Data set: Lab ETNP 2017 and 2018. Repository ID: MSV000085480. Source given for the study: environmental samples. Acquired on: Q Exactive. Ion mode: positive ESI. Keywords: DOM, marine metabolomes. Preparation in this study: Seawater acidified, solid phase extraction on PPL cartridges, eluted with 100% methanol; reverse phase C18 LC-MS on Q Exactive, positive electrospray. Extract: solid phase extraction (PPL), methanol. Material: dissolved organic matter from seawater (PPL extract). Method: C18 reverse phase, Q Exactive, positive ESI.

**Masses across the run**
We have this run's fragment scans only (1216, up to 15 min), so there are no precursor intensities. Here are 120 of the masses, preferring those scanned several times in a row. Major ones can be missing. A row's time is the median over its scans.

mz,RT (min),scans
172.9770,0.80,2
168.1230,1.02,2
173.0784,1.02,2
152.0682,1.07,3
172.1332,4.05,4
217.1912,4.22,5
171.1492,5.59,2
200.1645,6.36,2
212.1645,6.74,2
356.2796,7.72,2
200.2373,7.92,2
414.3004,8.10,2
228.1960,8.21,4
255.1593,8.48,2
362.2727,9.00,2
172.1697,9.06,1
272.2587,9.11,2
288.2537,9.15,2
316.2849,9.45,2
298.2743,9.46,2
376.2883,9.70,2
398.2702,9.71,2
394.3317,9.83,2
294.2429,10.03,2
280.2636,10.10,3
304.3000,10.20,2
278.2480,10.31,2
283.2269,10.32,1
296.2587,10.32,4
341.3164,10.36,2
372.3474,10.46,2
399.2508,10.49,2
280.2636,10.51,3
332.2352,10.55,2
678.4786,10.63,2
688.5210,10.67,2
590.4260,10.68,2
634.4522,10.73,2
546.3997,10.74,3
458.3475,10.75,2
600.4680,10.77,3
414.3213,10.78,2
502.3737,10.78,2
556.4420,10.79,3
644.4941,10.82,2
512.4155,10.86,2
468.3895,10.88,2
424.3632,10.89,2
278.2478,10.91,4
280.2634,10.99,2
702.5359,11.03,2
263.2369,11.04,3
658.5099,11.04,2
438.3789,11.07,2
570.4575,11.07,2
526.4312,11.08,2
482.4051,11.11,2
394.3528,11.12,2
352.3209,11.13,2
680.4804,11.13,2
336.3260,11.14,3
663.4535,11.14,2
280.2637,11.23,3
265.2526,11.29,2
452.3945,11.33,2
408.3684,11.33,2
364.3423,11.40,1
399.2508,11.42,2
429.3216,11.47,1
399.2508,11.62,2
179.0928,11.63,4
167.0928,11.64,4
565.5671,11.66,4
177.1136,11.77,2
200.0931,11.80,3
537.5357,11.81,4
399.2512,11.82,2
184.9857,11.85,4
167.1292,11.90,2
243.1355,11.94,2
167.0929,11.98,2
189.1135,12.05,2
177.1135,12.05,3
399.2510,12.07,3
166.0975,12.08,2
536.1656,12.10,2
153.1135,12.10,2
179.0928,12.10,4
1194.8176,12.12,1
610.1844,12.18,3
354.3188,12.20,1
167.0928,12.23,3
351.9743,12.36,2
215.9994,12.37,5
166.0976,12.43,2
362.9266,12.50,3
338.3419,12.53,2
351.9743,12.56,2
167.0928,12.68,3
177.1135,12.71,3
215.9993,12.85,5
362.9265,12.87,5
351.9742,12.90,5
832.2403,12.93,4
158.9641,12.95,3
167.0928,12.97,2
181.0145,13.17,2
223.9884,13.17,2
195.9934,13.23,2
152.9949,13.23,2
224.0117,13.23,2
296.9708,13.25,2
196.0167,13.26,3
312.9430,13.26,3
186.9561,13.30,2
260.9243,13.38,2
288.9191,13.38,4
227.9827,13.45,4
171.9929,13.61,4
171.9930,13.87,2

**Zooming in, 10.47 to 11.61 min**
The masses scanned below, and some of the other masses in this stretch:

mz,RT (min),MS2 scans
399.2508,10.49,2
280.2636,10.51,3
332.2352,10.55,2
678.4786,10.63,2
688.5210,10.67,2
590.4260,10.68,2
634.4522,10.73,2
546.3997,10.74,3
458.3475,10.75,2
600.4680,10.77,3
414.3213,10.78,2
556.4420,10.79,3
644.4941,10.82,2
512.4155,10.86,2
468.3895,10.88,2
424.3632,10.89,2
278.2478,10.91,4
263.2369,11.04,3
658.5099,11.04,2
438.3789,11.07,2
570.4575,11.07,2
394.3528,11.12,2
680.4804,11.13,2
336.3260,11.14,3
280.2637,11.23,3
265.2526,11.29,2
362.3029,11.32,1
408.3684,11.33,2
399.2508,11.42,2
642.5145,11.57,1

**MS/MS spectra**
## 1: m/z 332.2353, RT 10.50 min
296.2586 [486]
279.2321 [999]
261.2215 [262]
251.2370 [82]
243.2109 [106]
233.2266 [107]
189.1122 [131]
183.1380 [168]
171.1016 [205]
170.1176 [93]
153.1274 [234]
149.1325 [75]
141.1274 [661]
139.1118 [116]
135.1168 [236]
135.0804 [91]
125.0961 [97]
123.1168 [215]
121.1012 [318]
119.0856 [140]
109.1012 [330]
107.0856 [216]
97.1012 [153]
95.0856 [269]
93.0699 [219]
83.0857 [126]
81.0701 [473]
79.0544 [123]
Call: Losses from the precursor: HCl to 296.2586. Low-mass fragments fit 170.1176 C9H16NO2+, 153.1274 C10H17O+, 149.1325 C11H17+, 141.1274 C9H17O+, 139.1118 C9H15O+, 135.1168 C10H15+, 125.0961 C8H13O+, 123.1168 C9H15+, 121.1012 C9H13+, 119.0856 C9H11+, 109.1012 C8H13+, 107.0856 C8H11+, 97.1012 C7H13+, 95.0856 C7H11+, 93.0699 C7H9+, 83.0857 C6H11+, 81.0701 C6H9+, 79.0544 C6H7+.

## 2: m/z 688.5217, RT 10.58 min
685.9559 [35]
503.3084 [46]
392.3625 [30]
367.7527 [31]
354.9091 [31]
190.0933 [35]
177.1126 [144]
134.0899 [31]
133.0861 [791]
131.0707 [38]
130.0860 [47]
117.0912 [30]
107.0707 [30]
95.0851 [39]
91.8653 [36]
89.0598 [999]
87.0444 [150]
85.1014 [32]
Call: Ion C34H74NO12+, likely [M+NH4]+ of C34H70O12; structure open.
Structure candidates for C34H70O12 [M+NH4]+, most likely first:
- 36% CCCCCCCCCCCCOCCOCCOCCOCCOCCOCCOCCOCCOCCOCCOCCO
- 4% CCCCCCCCCCC(C)OCCOCCOCCOCCOCCOCCOCCOCCOCCOCCOCCO (in silico)
- 60% not listed
Peaks:
- m/z 177.1126 C8H17O4+
- m/z 133.0861 C6H13O3+
- m/z 89.0598 C4H9O2+
- m/z 87.0444 C4H7O2+

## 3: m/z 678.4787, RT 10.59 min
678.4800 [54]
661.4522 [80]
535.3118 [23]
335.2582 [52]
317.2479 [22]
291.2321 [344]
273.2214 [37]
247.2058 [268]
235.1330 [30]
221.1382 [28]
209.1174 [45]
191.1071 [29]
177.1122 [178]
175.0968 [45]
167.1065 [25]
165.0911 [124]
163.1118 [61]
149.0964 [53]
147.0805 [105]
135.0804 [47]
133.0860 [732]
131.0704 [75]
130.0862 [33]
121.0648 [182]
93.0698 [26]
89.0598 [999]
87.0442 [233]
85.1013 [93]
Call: [M+NH4]+ of C35H64O11; a weak lead is CCCCCCCCCc1ccc(OCCOCCOCCOCCOCCOCCOCCOCCOCCOCCO)cc1 or something close to it. Class: Phenol ethers.
Structure candidates for C35H64O11 [M+NH4]+, most likely first:
- 18% CCCCCCCCCc1ccc(OCCOCCOCCOCCOCCOCCOCCOCCOCCOCCO)cc1
- 14% CCCCCCC(C)(C)c1ccc(OCCOCCOCCOCCOCCOCCOCCOCCOCCOCCO)cc1
- 6% CC(C)CC(C)CC(C)c1ccc(OCCOCCOCCOCCOCCOCCOCCOCCOCCOCCO)cc1
- 62% not listed
Peaks:
- m/z 678.4800 C35H68NO11+ (precursor)
- m/z 661.4522 C35H65O11+ loss of NH3
- m/z 335.2582 C21H35O3+
- m/z 291.2321 C19H31O2+
- m/z 247.2058 C17H27O+
- m/z 209.1174 C12H17O3+
- m/z 177.1122 C8H17O4+
- m/z 175.0968 C8H15O4+
- m/z 165.0911 C10H13O2+
- m/z 163.1118 C11H15O+
- m/z 149.0964 C10H13O+
- m/z 147.0805 C10H11O+
- m/z 135.0804 C9H11O+
- m/z 133.0860 C6H13O3+
- m/z 131.0704 C6H11O3+
- m/z 121.0648 C8H9O+
- m/z 89.0598 C4H9O2+
- m/z 87.0442 C4H7O2+
- m/z 85.1013 C6H13+

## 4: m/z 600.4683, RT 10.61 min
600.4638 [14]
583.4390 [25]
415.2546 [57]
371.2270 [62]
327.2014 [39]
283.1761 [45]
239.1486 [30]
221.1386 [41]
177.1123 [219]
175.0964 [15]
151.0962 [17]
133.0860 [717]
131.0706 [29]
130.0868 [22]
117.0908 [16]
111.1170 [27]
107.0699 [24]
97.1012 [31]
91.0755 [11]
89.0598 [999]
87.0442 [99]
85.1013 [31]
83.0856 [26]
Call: [M+NH4]+ of C30H62O10; probably Polidocanol, CCCCCCCCCCCCOCCOCCOCCOCCOCCOCCOCCOCCOCCO or a near isomer. Class: Organooxygen compounds.
Peaks:
- m/z 600.4638 C30H66NO10+ (precursor)
- m/z 415.2546 C18H39O10+ loss of C12H27N
- m/z 371.2270 C16H35O9+
- m/z 283.1761 C12H27O7+
- m/z 221.1386 C10H21O5+
- m/z 177.1123 C8H17O4+
- m/z 133.0860 C6H13O3+
- m/z 89.0598 C4H9O2+
- m/z 87.0442 C4H7O2+

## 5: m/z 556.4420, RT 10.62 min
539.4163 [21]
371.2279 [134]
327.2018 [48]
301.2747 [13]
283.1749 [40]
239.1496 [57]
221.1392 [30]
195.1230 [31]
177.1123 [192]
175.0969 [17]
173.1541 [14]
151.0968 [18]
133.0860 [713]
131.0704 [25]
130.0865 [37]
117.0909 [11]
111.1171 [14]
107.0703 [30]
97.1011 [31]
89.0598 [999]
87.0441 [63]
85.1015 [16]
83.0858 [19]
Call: [M+NH4]+ of C28H58O9; probably Octaethylene glycol monododecyl ether, CCCCCCCCCCCCOCCOCCOCCOCCOCCOCCOCCOCCO or a near isomer. Class: Organooxygen compounds.
Peaks:
- m/z 371.2279 C16H35O9+ loss of C12H27N
- m/z 327.2018 C14H31O8+
- m/z 283.1749 C12H27O7+
- m/z 239.1496 C10H23O6+
- m/z 177.1123 C8H17O4+
- m/z 133.0860 C6H13O3+
- m/z 89.0598 C4H9O2+
- m/z 87.0441 C4H7O2+

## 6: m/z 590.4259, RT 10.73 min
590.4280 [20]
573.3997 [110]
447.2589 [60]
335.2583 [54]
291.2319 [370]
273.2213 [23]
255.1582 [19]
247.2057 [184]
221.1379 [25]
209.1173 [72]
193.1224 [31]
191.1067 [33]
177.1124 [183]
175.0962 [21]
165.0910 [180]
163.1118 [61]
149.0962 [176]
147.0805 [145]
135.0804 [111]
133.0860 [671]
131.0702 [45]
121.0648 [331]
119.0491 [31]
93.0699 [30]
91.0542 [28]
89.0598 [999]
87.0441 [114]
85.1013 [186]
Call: [M+NH4]+ of C31H56O9; a weak lead is CCCCCCCCCc1ccc(OCCOCCOCCOCCOCCOCCOCCOCCO)cc1 or something close to it. Class: Phenol ethers.
Structure candidates for C31H56O9 [M+NH4]+, most likely first:
- 30% CCCCCCCCCc1ccc(OCCOCCOCCOCCOCCOCCOCCOCCO)cc1
- 20% CCCCCCC(C)(C)c1ccc(OCCOCCOCCOCCOCCOCCOCCOCCO)cc1
- 50% not listed
Peaks:
- m/z 590.4280 C31H60NO9+ (precursor)
- m/z 573.3997 C31H57O9+ loss of NH3
- m/z 447.2589 C22H39O9+ loss of C9H21N
- m/z 291.2319 C19H31O2+
- m/z 247.2057 C17H27O+
- m/z 209.1173 C12H17O3+
- m/z 165.0910 C10H13O2+
- m/z 163.1118 C11H15O+
- m/z 149.0962 C10H13O+
- m/z 147.0805 C10H11O+
- m/z 135.0804 C9H11O+
- m/z 131.0702 C6H11O3+
- m/z 121.0648 C8H9O+
- m/z 87.0441 C4H7O2+
- m/z 85.1013 C6H13+

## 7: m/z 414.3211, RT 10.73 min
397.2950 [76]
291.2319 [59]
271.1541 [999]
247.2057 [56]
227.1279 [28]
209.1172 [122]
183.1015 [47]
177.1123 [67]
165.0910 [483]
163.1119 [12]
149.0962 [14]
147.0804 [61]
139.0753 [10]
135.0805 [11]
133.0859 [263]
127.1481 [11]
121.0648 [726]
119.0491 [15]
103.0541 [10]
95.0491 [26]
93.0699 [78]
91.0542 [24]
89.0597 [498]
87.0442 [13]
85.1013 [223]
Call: Ion C23H44NO5+, likely [M+NH4]+ of C23H40O5; structure open.
Peaks:
- m/z 397.2950 C23H41O5+ loss of NH3
- m/z 271.1541 C14H23O5+ loss of C9H21N
- m/z 209.1172 C12H17O3+
- m/z 183.1015 C10H15O3+
- m/z 165.0910 C10H13O2+
- m/z 147.0804 C10H11O+
- m/z 121.0648 C8H9O+
- m/z 93.0699 C7H9+
- m/z 85.1013 C6H13+

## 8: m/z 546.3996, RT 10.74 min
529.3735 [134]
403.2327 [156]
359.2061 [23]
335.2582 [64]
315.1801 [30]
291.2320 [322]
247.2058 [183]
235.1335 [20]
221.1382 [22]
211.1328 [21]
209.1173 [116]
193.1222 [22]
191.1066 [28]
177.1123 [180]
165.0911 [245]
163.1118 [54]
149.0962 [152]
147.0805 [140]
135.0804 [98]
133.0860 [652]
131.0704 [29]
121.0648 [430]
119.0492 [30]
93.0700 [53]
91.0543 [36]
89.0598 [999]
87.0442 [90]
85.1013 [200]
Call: [M+NH4]+ of C29H52O8; a weak lead is CCCCCCCCCc1ccc(OCCOCCOCCOCCOCCOCCOCCO)cc1 or something close to it. Class: Benzene and substituted derivatives.
Structure candidates for C29H52O8 [M+NH4]+, most likely first:
- 22% CCCCCCCCCc1ccc(OCCOCCOCCOCCOCCOCCOCCO)cc1
- 18% CCCCCCC(C)(C)c1ccc(OCCOCCOCCOCCOCCOCCOCCO)cc1
- 60% not listed
Peaks:
- m/z 529.3735 C29H53O8+ loss of NH3
- m/z 403.2327 C20H35O8+ loss of C9H21N
- m/z 291.2320 C19H31O2+
- m/z 247.2058 C17H27O+
- m/z 209.1173 C12H17O3+
- m/z 165.0911 C10H13O2+
- m/z 163.1118 C11H15O+
- m/z 149.0962 C10H13O+
- m/z 147.0805 C10H11O+
- m/z 135.0804 C9H11O+
- m/z 121.0648 C8H9O+
- m/z 93.0700 C7H9+
- m/z 87.0442 C4H7O2+
- m/z 85.1013 C6H13+

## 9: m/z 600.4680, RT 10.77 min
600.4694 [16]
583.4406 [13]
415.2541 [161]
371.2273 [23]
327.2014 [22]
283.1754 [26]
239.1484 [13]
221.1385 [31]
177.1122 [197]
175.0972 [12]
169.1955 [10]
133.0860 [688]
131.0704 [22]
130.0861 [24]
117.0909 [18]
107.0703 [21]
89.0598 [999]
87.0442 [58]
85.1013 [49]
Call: [M+NH4]+ of C30H62O10; probably Polidocanol, CCCCCCCCCCCCOCCOCCOCCOCCOCCOCCOCCOCCOCCO or a near isomer.
Peaks:
- m/z 600.4694 C30H66NO10+ (precursor)
- m/z 415.2541 C18H39O10+ loss of C12H27N
- m/z 177.1122 C8H17O4+
- m/z 133.0860 C6H13O3+
- m/z 89.0598 C4H9O2+
- m/z 87.0442 C4H7O2+
- m/z 85.1013 C6H13+

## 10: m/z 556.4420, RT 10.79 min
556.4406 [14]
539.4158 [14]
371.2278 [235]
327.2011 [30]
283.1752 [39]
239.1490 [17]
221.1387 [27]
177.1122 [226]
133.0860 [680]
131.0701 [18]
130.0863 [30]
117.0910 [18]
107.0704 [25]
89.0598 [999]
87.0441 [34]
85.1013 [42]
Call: [M+NH4]+ of C28H58O9; probably Octaethylene glycol monododecyl ether, CCCCCCCCCCCCOCCOCCOCCOCCOCCOCCOCCOCCO or a near isomer.
Peaks:
- m/z 556.4406 C28H62NO9+ (precursor)
- m/z 371.2278 C16H35O9+ loss of C12H27N
- m/z 177.1122 C8H17O4+
- m/z 133.0860 C6H13O3+
- m/z 89.0598 C4H9O2+
- m/z 85.1013 C6H13+

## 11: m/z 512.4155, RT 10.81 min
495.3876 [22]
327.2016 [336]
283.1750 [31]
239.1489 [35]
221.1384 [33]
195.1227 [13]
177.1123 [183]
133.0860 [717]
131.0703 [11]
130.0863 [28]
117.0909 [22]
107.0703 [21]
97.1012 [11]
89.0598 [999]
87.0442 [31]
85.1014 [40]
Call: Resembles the [M+NH4]+ spectrum of Polidocanol (CCCCCCCCCCCCOCCOCCOCCOCCOCCOCCOCCOCCOCCO, m/z 600.4681); the precursor differs by -C4H8O2. Formula C26H54O8, [M+NH4]+. The link is tentative.
Peaks:
- m/z 327.2016 C14H31O8+ loss of C12H27N
- m/z 283.1750 C12H27O7+
- m/z 239.1489 C10H23O6+
- m/z 221.1384 C10H21O5+
- m/z 195.1227 C8H19O5+
- m/z 177.1123 C8H17O4+
- m/z 133.0860 C6H13O3+
- m/z 131.0703 C6H11O3+
- m/z 117.0909 C6H13O2+
- m/z 107.0703 C4H11O3+
- m/z 97.1012 C7H13+
- m/z 89.0598 C4H9O2+
- m/z 87.0442 C4H7O2+
- m/z 85.1014 C6H13+

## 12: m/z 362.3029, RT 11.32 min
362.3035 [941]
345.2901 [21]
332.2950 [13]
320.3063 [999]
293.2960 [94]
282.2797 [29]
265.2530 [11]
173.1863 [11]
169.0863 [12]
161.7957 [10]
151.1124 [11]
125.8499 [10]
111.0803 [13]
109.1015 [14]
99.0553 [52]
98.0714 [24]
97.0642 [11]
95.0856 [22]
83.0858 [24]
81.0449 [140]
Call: The ion is C21H41NNaO2+. This ion alone may not settle the call.

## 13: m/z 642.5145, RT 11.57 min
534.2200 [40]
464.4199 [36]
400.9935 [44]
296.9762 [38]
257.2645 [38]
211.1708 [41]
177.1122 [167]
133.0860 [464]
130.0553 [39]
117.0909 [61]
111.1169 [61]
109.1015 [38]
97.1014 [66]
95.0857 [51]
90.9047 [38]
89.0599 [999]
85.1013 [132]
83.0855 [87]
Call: Ion C33H72NO10+, likely [M+NH4]+ of C33H68O10; structure open. Class: Organooxygen compounds.
Structure candidates for C33H68O10 [M+NH4]+, most likely first:
- 51% CCCCCCCCCCCCCCCOCCOCCOCCOCCOCCOCCOCCOCCOCCO
- 49% not listed
Peaks:
- m/z 177.1122 C8H17O4+
- m/z 133.0860 C6H13O3+
- m/z 117.0909 C6H13O2+
- m/z 111.1169 C8H15+
- m/z 97.1014 C7H13+
- m/z 95.0857 C7H11+
- m/z 89.0599 C4H9O2+
- m/z 85.1013 C6H13+
- m/z 83.0855 C6H11+

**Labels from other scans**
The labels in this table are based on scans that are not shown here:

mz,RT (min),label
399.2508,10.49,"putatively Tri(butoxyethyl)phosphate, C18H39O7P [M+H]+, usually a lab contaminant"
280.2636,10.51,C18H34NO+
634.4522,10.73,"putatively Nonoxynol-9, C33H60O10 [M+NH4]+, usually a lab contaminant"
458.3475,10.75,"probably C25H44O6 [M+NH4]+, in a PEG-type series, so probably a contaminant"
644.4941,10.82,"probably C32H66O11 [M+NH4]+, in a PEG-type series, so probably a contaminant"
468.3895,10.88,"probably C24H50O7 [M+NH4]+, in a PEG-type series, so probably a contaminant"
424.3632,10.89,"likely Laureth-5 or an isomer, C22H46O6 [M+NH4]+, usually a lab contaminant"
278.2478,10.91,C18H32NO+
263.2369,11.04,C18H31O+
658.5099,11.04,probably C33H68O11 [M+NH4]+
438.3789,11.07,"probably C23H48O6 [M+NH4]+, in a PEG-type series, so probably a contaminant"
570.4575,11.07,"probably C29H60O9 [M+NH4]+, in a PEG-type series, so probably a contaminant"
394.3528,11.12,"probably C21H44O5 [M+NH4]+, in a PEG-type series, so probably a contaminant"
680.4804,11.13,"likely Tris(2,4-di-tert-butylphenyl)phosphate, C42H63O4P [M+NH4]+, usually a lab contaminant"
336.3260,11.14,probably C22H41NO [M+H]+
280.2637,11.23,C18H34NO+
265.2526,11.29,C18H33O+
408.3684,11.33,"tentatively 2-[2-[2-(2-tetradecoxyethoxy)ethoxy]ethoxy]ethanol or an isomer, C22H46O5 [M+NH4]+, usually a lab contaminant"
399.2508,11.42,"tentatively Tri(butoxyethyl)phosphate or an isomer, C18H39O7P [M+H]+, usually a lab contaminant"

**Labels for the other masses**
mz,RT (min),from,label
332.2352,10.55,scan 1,unknown
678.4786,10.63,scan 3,"tentatively CCCCCCCCCc1ccc(OCCOCCOCCOCCOCCOCCOCCOCCOCCOCCO)cc1 or an isomer, C35H64O11 [M+NH4]+, usually a lab contaminant"
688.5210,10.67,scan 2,"probably C34H70O12 [M+NH4]+, in a PEG-type series, so probably a contaminant"
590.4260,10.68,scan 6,"tentatively CCCCCCCCCc1ccc(OCCOCCOCCOCCOCCOCCOCCOCCO)cc1 or an isomer, C31H56O9 [M+NH4]+, usually a lab contaminant"
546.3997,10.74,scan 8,"tentatively CCCCCCCCCc1ccc(OCCOCCOCCOCCOCCOCCOCCO)cc1 or an isomer, C29H52O8 [M+NH4]+, usually a lab contaminant"
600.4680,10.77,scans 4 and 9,"likely Polidocanol or an isomer, C30H62O10 [M+NH4]+, usually a lab contaminant"
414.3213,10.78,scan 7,"probably C23H40O5 [M+NH4]+, in a PEG-type series, so probably a contaminant"
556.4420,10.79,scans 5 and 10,"likely Octaethylene glycol monododecyl ether or an isomer, C28H58O9 [M+NH4]+, usually a lab contaminant"
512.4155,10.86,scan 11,"probably C26H54O8 [M+NH4]+, in a PEG-type series, so probably a contaminant"
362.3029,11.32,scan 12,probably C21H41NNaO2+
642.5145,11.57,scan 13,probably C33H68O10 [M+NH4]+